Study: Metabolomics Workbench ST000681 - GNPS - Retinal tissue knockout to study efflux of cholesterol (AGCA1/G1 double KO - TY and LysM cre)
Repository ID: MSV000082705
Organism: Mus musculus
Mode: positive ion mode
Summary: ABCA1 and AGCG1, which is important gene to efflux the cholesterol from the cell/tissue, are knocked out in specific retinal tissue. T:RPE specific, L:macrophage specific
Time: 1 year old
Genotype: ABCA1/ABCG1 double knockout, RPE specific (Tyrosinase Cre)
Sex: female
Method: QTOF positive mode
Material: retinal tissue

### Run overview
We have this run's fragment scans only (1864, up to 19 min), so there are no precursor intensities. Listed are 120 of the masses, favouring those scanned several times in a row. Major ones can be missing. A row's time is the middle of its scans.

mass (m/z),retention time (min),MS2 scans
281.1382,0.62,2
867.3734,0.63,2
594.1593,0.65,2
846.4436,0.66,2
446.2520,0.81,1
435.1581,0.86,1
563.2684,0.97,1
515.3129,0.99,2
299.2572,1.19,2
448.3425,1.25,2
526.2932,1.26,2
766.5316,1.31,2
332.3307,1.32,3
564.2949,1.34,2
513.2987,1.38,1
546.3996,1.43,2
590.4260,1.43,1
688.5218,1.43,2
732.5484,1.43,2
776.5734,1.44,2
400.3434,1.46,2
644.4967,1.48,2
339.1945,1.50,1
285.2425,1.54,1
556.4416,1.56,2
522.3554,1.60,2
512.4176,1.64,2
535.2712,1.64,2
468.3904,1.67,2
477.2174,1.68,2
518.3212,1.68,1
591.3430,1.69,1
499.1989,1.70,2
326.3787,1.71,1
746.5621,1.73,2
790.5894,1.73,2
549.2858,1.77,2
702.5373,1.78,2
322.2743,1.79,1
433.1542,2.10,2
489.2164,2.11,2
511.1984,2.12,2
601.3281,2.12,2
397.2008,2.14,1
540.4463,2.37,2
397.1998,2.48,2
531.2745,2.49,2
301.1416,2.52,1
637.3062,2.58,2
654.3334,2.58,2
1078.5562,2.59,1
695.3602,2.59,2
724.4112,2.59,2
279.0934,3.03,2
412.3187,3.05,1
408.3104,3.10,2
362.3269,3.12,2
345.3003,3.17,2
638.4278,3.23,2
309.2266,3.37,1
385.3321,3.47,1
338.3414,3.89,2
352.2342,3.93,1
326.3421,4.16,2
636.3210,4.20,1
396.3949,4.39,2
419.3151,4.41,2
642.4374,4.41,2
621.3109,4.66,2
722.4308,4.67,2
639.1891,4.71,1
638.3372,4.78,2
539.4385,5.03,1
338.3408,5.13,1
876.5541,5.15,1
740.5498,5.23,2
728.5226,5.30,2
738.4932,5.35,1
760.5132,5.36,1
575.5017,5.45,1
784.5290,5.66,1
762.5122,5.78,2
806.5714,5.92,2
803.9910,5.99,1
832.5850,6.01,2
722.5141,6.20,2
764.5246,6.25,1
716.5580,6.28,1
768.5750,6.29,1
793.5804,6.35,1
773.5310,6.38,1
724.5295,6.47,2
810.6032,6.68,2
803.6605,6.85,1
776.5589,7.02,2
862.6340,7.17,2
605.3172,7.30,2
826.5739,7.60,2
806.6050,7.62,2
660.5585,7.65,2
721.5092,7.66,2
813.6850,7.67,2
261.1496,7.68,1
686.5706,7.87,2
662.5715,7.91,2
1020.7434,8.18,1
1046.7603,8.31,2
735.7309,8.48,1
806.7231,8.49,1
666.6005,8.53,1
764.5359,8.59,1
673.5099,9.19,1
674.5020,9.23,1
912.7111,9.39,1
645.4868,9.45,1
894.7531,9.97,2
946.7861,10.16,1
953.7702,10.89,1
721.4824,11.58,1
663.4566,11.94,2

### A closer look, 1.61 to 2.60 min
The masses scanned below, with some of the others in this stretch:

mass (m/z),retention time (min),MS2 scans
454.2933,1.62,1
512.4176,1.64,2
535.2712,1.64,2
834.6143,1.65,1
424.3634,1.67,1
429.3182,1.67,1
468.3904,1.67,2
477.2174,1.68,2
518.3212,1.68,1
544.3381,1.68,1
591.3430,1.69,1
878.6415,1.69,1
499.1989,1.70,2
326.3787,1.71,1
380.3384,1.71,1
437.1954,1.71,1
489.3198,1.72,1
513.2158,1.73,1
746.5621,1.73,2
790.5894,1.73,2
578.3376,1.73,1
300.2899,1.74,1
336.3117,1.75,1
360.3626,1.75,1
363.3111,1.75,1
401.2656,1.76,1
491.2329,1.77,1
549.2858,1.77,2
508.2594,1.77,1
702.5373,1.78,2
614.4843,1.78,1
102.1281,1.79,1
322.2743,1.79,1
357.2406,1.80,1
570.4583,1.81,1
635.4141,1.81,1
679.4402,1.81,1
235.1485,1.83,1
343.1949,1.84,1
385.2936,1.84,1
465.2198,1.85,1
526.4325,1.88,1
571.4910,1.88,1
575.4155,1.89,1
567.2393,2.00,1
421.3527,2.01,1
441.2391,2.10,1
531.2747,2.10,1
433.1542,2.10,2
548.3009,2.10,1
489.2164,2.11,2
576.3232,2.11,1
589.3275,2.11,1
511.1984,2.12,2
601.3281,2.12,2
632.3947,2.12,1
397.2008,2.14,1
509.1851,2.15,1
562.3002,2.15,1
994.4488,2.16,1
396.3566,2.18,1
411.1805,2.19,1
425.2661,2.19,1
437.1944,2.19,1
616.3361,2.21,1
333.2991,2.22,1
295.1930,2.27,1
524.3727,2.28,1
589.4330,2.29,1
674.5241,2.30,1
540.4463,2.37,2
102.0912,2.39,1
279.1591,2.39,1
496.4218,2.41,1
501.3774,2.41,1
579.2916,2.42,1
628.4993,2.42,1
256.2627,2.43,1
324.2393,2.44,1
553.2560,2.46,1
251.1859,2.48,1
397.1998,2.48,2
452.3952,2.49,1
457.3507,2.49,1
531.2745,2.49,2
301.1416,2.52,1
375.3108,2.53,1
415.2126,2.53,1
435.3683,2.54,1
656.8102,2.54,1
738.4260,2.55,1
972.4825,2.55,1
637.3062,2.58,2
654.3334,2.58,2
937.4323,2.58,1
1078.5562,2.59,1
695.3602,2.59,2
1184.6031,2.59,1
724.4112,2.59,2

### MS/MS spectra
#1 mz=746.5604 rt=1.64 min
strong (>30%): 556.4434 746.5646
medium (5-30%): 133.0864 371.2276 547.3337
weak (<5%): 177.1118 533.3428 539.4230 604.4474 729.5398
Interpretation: Ion formula probably C37H80NO13+.

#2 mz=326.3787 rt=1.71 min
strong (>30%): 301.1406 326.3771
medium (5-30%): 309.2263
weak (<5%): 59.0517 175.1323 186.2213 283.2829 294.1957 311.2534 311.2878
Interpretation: Ion formula probably C22H48N+. Some main peaks are unassigned, so the spectrum may be mixed.

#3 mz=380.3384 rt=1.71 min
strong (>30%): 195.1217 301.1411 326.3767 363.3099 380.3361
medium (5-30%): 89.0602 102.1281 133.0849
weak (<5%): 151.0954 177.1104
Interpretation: [M+NH4]+ of C20H42O5; probably 3,6,9,12-Tetraoxatetracosan-1-ol, CCCCCCCCCCCCOCCOCCOCCOCCO or a near isomer. Estimated probability 0.77.
Assigned peaks: 151.0954 C6H15O4+; 195.1217 C8H19O5+; 363.3099 C20H43O5+; 380.3361 C20H46NO5+ (precursor)

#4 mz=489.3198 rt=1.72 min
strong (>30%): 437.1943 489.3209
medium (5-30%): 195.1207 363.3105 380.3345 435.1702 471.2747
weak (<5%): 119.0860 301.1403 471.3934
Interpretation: Ion formula probably C24H50KO7+. This ion alone may not settle the call.

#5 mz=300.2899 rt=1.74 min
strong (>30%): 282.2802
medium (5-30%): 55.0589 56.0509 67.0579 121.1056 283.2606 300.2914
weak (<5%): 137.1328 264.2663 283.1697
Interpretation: C18H38NO2+; most likely C18H37NO2 as [M+H]+. No structure assigned. Estimated probability 0.84.
Assigned peaks: 282.2802 C18H36NO+; 300.2914 C18H38NO2+ (precursor)

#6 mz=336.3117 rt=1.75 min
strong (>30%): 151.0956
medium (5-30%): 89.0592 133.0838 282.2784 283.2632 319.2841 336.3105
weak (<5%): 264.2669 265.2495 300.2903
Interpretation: Ion formula C18H42NO4+; adduct and structure open. Estimated probability 1.00. Class: Organooxygen compounds.
Assigned peaks: 151.0956 C6H15O4+; 282.2784 C18H36NO+; 283.2632 C18H35O2+; 300.2903 C18H38NO2+; 319.2841 C18H39O4+; 336.3105 C18H42NO4+ (precursor)

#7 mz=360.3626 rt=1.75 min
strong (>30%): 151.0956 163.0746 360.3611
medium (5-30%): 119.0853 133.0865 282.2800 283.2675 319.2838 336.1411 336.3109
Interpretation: Ion formula C25H46N+; adduct and structure open. This scan alone may not settle the call. Some main peaks are unassigned, so the spectrum may be mixed.

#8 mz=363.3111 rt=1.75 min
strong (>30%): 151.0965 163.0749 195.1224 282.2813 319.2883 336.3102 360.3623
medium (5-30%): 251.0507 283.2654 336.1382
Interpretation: Elutes with scan 3, and the two masses fit one molecule, C20H42O5, as [M+NH4]+ there and [M+H]+ here. [M+H]+ of C20H42O5; a weak lead is 3,6,9,12-Tetraoxatetracosan-1-ol, CCCCCCCCCCCCOCCOCCOCCOCCO or something close to it.

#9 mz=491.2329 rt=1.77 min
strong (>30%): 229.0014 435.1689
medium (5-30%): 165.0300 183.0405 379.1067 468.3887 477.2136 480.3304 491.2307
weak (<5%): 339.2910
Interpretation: Ion formula probably C23H41O7P2+. Estimated probability 0.59.
Assigned peaks: 229.0014 C5H11O6P2+; 379.1067 C15H25O7P2+; 435.1689 C19H33O7P2+; 477.2136 C22H39O7P2+; 491.2307 C23H41O7P2+ (precursor)

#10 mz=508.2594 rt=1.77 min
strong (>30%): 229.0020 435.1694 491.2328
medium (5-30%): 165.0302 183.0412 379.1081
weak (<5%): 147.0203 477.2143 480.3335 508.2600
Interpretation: Ion formula probably C23H44NO7P2+. Estimated probability 0.57.
Assigned peaks: 165.0302 C5H10O4P+; 229.0020 C5H11O6P2+; 379.1081 C15H25O7P2+; 435.1694 C19H33O7P2+; 491.2328 C23H41O7P2+; 508.2600 C23H44NO7P2+ (precursor)

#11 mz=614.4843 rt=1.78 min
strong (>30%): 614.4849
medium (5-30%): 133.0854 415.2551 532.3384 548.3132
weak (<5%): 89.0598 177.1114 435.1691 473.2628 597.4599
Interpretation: C31H68NO10+; most likely C31H64O10 as [M+NH4]+. No structure assigned. Estimated probability 0.83.
Chance of each structure for C31H64O10 [M+NH4]+: CCCCCCCCCCCCCOCCOCCOCCOCCOCCOCCOCCOCCOCCO, p=0.17; CC(C)CCCCCCCCCCOCCOCCOCCOCCOCCOCCOCCOCCOCCO, p=0.07; CCCCCCCCCCCC(C)OCCOCCOCCOCCOCCOCCOCCOCCOCCO (in silico), p=0.06; something else, p=0.70
Assigned peaks: 89.0598 C4H9O2+; 133.0854 C6H13O3+; 177.1114 C8H17O4+; 415.2551 C18H39O10+; 597.4599 C31H65O10+; 614.4849 C31H68NO10+ (precursor)

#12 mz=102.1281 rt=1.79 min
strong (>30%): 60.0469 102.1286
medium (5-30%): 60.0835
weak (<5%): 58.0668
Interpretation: Ion formula probably C6H16N+. Some main peaks are unassigned, so the spectrum may be mixed.

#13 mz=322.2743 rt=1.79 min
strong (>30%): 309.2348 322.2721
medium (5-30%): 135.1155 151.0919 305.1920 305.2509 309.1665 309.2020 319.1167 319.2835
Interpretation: Ion formula C20H36NO2+; adduct and structure open.

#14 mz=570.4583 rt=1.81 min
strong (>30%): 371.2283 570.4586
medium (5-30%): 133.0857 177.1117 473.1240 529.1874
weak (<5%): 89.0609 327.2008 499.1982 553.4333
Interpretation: C29H64NO9+; most likely C29H60O9 as [M+NH4]+. No structure assigned. Estimated probability 0.93.
Chance of each structure for C29H60O9 [M+NH4]+: CCCCCCCCCCCC(C)OCCOCCOCCOCCOCCOCCOCCOCCO, p=0.23; CCCCCCCCCCCCCOCCOCCOCCOCCOCCOCCOCCOCCO, p=0.06; CCCCCCC(CCCCCC)OCCOCCOCCOCCOCCOCCOCCOCCO (in silico), p=0.03; something else, p=0.68
Assigned peaks: 133.0857 C6H13O3+; 177.1117 C8H17O4+; 327.2008 C14H31O8+; 371.2283 C16H35O9+; 553.4333 C29H61O9+; 570.4586 C29H64NO9+ (precursor)

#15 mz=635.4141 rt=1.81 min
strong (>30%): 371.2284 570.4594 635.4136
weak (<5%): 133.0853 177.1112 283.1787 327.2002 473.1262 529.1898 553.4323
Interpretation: Comes out with scan 11, and together they fit one molecule, C31H64O10, as [M+NH4]+ there and [M+K]+ here. The ion is then C31H64KO10+.

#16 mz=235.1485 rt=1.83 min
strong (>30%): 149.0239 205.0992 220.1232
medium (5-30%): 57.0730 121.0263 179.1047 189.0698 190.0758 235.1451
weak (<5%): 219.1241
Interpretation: Ion formula probably C18H19+. This scan alone may not settle the call.

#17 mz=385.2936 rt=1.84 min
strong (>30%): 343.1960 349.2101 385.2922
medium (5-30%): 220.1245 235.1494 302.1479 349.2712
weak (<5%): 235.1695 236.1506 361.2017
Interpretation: Ion formula probably C20H42NaO5+. This scan alone may not settle the call. Some main peaks are unassigned, so the spectrum may be mixed.

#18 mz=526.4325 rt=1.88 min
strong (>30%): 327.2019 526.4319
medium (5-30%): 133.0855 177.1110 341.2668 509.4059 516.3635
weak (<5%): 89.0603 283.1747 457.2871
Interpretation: C27H60NO8+; most likely C27H56O8 as [M+NH4]+. No structure assigned. Estimated probability 0.90. Class: Organooxygen compounds.
Assigned peaks: 327.2019 C14H31O8+; 509.4059 C27H57O8+; 526.4319 C27H60NO8+ (precursor)

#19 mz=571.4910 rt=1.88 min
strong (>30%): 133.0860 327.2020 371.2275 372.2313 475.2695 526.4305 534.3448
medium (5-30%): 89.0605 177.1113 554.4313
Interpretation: Losses from the precursor: C2H7N to 526.4305. By mass alone: 133.0860 C6H13O3+, 89.0605 C4H9O2+. Commonly read as 133.0860 (polyethylene glycol unit), though other structures fit.

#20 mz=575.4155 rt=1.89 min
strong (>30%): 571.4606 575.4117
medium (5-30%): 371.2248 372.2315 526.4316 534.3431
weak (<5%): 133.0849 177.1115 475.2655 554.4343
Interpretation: Elutes with scan 14, and together they fit one molecule, C29H60O9, as [M+NH4]+ there and [M+Na]+ here. So this ion is probably C29H60NaO9+.

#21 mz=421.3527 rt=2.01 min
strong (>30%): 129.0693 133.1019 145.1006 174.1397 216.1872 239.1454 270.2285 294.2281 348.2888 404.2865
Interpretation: Ion formula probably C23H49O6+. This scan alone may not settle the call. Some main peaks are unassigned, so the spectrum may be mixed.

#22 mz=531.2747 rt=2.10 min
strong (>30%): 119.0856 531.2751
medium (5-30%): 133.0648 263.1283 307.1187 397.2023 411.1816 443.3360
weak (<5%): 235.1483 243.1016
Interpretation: Ion formula probably C33H39O6+. This ion alone may not settle the call. Estimated probability 0.88.
Assigned peaks: 119.0856 C9H11+; 133.0648 C9H9O+; 235.1483 C18H19+; 243.1016 C15H15O3+; 263.1283 C15H19O4+; 307.1187 C16H19O6+; 397.2023 C24H29O5+; 411.1816 C24H27O6+; 531.2751 C33H39O6+ (precursor)

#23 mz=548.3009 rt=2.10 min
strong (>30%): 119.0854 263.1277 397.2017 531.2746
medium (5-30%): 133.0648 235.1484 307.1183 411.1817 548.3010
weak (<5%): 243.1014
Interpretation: C33H42NO6+; most likely C33H38O6 as [M+NH4]+. No structure assigned. Estimated probability 0.89.
Assigned peaks: 119.0854 C9H11+; 133.0648 C9H9O+; 235.1484 C18H19+; 243.1014 C15H15O3+; 263.1277 C15H19O4+; 307.1183 C16H19O6+; 397.2017 C24H29O5+; 411.1817 C24H27O6+; 531.2746 C33H39O6+; 548.3010 C33H42NO6+ (precursor)

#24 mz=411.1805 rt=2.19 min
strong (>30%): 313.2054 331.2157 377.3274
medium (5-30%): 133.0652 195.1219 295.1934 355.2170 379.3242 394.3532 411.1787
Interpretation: Ion formula probably C22H28NaO6+. This scan alone may not settle the call. Some main peaks are unassigned, so the spectrum may be mixed.

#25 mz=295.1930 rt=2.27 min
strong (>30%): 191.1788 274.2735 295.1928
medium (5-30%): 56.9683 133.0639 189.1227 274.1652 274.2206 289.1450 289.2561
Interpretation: Unknown.

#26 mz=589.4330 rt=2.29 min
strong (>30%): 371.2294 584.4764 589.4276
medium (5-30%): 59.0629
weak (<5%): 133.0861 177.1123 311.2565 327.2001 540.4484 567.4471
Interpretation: Ion formula probably C30H62NaO9+. This ion alone may not settle the call.

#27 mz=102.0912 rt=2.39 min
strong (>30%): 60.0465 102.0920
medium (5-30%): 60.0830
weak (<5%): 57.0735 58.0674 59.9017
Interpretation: Ion formula probably C5H12NO+. Some main peaks are unassigned, so the spectrum may be mixed.

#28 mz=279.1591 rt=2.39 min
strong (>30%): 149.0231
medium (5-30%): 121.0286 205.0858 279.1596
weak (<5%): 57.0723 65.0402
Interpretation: [M+H]+ of C16H22O4; a weak lead is Dibutyl phthalate, CCCCOC(=O)c1ccccc1C(=O)OCCCC or something close to it. Estimated probability 0.52. Class: Benzene and substituted derivatives.
Assigned peaks: 121.0286 C7H5O2+; 149.0231 C8H5O3+; 205.0858 C12H13O3+; 279.1596 C16H23O4+ (precursor)

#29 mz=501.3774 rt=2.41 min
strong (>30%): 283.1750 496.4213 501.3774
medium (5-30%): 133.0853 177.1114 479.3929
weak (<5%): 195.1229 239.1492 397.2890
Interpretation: Ion formula probably C26H54NaO7+.

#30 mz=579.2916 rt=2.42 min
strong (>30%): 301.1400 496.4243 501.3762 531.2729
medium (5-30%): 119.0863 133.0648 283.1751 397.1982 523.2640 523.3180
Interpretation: Ion formula probably C32H44NaO8+. Estimated probability 0.70.
Assigned peaks: 119.0863 C9H11+; 133.0648 C9H9O+; 283.1751 C12H27O7+; 301.1400 C16H22NaO4+; 397.1982 C22H30NaO5+; 523.2640 C29H40NaO7+; 531.2729 C31H40NaO6+

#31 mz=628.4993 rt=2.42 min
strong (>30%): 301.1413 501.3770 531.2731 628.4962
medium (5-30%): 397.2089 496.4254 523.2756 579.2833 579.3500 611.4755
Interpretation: Ion formula probably C32H70NO10+. This scan alone may not settle the call.

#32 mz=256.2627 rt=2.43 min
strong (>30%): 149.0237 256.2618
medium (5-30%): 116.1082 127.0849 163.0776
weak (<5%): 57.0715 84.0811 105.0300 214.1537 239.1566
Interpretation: Ion formula probably C16H34NO+. This ion alone may not settle the call.

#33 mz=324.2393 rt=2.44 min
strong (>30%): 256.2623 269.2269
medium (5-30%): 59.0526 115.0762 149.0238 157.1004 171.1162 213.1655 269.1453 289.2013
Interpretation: Losses from the precursor: H2O + NH3 to 289.2013. By mass alone: 171.1162 C13H15+, 157.1004 C12H13+.

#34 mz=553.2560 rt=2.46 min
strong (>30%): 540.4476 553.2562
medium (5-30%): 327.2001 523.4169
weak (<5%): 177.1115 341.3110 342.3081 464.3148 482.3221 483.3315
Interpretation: Ion formula probably C33H38NaO6+. This ion alone may not settle the call. Some main peaks are unassigned, so the spectrum may be mixed.

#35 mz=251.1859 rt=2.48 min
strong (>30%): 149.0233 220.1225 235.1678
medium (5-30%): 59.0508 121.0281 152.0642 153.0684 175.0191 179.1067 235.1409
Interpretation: Ion formula probably C12H27O5+. This spectrum alone may not be enough to confirm it. Some main peaks are unassigned, so the spectrum may be mixed.

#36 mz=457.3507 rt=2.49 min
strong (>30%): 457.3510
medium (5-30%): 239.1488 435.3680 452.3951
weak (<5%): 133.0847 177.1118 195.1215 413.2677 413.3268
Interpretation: C24H50NaO6+; most likely C24H50O6 as [M+Na]+. No structure assigned.

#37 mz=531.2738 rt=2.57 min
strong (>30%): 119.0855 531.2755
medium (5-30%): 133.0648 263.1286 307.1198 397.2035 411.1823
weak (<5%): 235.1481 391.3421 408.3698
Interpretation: Ranked ion formulas (unconfirmed): C25H43N2O8S+ 0.21. By mass alone: 119.0855 C9H11+.

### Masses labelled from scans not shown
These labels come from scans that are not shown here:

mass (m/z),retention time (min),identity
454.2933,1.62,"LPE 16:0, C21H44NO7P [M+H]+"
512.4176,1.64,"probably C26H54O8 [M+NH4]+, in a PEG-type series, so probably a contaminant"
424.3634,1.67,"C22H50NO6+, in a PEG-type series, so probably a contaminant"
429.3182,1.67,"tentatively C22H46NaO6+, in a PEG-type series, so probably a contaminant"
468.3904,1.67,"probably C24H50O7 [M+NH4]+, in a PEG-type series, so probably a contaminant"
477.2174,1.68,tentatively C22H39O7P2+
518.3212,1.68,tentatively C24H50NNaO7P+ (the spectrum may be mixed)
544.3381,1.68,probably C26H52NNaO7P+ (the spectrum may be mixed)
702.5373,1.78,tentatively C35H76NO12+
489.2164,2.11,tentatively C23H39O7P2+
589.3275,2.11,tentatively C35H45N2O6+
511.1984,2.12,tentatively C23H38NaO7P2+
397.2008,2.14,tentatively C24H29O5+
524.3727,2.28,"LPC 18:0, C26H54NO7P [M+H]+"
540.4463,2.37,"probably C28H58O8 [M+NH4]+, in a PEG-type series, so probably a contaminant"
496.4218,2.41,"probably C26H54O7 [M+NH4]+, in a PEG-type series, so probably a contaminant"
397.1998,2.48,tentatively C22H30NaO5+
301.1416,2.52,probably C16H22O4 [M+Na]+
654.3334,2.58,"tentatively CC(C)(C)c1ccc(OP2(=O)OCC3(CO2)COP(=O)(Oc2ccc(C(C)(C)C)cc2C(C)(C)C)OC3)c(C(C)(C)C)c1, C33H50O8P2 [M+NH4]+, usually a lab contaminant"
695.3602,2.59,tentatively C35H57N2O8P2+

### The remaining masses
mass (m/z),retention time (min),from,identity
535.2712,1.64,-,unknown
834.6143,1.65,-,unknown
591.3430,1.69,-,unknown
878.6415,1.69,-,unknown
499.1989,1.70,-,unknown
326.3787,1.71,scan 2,tentatively C22H48N+ (the spectrum may be mixed)
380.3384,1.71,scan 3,"likely 3,6,9,12-Tetraoxatetracosan-1-ol or an isomer, C20H42O5 [M+NH4]+, usually a lab contaminant"
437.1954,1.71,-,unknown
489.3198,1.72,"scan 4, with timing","probably [M+K]+ of the molecule that gives 468.3904 (C24H50O7), in a PEG-type series, so probably a contaminant"
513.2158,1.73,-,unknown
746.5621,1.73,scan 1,tentatively C37H80NO13+
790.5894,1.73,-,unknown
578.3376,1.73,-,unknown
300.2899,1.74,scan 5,probably C18H37NO2 [M+H]+
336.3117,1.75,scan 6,"C18H42NO4+, in a PEG-type series, so probably a contaminant"
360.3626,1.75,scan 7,probably C25H46N+ (the spectrum may be mixed)
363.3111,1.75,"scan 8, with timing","probably [M+H]+ of the molecule that gives 380.3384 (likely 3,6,9,12-Tetraoxatetracosan-1-ol or an isomer), usually a lab contaminant"
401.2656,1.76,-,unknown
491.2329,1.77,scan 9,tentatively C23H41O7P2+
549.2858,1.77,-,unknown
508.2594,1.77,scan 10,tentatively C23H44NO7P2+
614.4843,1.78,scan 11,"probably C31H64O10 [M+NH4]+, in a PEG-type series, so probably a contaminant"
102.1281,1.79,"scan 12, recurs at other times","tentatively C6H16N+ (the spectrum may be mixed) (perhaps background, or a peak's tail)"
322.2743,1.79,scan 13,probably C20H36NO2+
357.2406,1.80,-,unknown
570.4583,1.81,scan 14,"probably C29H60O9 [M+NH4]+, in a PEG-type series, so probably a contaminant"
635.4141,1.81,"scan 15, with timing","probably [M+K]+ of the molecule that gives 614.4843 (C31H64O10), in a PEG-type series, so probably a contaminant"
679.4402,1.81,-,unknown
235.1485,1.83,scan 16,tentatively C18H19+
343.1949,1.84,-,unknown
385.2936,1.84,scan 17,tentatively C20H42NaO5+ (the spectrum may be mixed)
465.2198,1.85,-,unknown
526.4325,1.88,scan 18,"probably C27H56O8 [M+NH4]+, in a PEG-type series, so probably a contaminant"
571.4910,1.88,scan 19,unknown
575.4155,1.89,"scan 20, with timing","probably [M+Na]+ of the molecule that gives 570.4583 (C29H60O9), in a PEG-type series, so probably a contaminant"
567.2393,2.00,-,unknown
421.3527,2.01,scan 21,tentatively C23H49O6+ (the spectrum may be mixed)
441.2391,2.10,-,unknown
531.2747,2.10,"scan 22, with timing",probably [M+H]+ of the molecule that gives 548.3009 (C33H38O6)
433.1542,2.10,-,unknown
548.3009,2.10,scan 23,probably C33H38O6 [M+NH4]+
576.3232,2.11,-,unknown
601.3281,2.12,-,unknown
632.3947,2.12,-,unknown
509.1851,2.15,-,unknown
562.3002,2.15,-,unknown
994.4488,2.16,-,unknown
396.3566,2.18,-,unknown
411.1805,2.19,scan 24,tentatively C22H28NaO6+ (the spectrum may be mixed)
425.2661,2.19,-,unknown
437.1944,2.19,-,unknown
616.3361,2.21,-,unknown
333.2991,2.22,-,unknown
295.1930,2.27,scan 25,unknown
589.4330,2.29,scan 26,tentatively C30H62NaO9+
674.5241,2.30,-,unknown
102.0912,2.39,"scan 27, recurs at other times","tentatively C5H12NO+ (the spectrum may be mixed) (perhaps background, or a peak's tail)"
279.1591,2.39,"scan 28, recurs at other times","tentatively Dibutyl phthalate or an isomer, C16H22O4 [M+H]+, usually a lab contaminant (perhaps background, or a peak's tail)"
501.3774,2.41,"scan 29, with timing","probably [M+Na]+ of the molecule that gives 496.4218 (C26H54O7), in a PEG-type series, so probably a contaminant"
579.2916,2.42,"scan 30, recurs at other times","tentatively C32H44NaO8+ (perhaps background, or a peak's tail)"
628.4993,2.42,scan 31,tentatively C32H70NO10+
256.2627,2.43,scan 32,tentatively C16H34NO+
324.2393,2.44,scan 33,unknown
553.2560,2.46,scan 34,tentatively C33H38NaO6+ (the spectrum may be mixed)
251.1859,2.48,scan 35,tentatively C12H27O5+ (the spectrum may be mixed)
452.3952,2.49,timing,probably [M+NH4]+ of the molecule that gives 457.3507 (C24H50O6)
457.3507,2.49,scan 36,probably C24H50O6 [M+Na]+
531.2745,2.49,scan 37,unknown
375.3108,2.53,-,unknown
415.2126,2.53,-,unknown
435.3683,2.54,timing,probably [M+H]+ of the molecule that gives 457.3507 (C24H50O6)
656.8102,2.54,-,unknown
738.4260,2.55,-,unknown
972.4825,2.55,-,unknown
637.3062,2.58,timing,"probably [M+H]+ of the molecule that gives 654.3334 (C33H50O8P2), usually a lab contaminant"
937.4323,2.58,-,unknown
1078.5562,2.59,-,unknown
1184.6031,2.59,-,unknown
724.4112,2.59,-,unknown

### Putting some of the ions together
- At 1.67 min, 2 masses probably come from one molecule, C24H50O7, in a PEG-type series, so probably a contaminant: 468.3904 [M+NH4]+ and 489.3198 [M+K]+.
- At 1.71 min, 2 masses probably come from one molecule, likely 3,6,9,12-Tetraoxatetracosan-1-ol or an isomer (C20H42O5), usually a lab contaminant: 380.3384 [M+NH4]+ and 363.3111 [M+H]+.
- At 1.78 min, 2 masses probably come from one molecule, C31H64O10, in a PEG-type series, so probably a contaminant: 614.4843 [M+NH4]+ and 635.4141 [M+K]+.
- At 1.81 min, 2 masses probably come from one molecule, C29H60O9, in a PEG-type series, so probably a contaminant: 570.4583 [M+NH4]+ and 575.4155 [M+Na]+.
- At 2.10 min, 2 masses probably come from one molecule, C33H38O6: 548.3009 [M+NH4]+ and 531.2747 [M+H]+.
- At 2.41 min, 2 masses probably come from one molecule, C26H54O7, in a PEG-type series, so probably a contaminant: 496.4218 [M+NH4]+ and 501.3774 [M+Na]+.
- At 2.49 min, 3 masses probably come from one molecule, C24H50O6: 457.3507 [M+Na]+, 435.3683 [M+H]+ and 452.3952 [M+NH4]+.
- At 2.58 min, 2 masses probably come from one molecule, tentatively CC(C)(C)c1ccc(OP2(=O)OCC3(CO2)COP(=O)(Oc2ccc(C(C)(C)C)cc2C(C)(C)C)OC3)c(C(C)(C)C)c1 (C33H50O8P2), usually a lab contaminant: 654.3334 [M+NH4]+ and 637.3062 [M+H]+.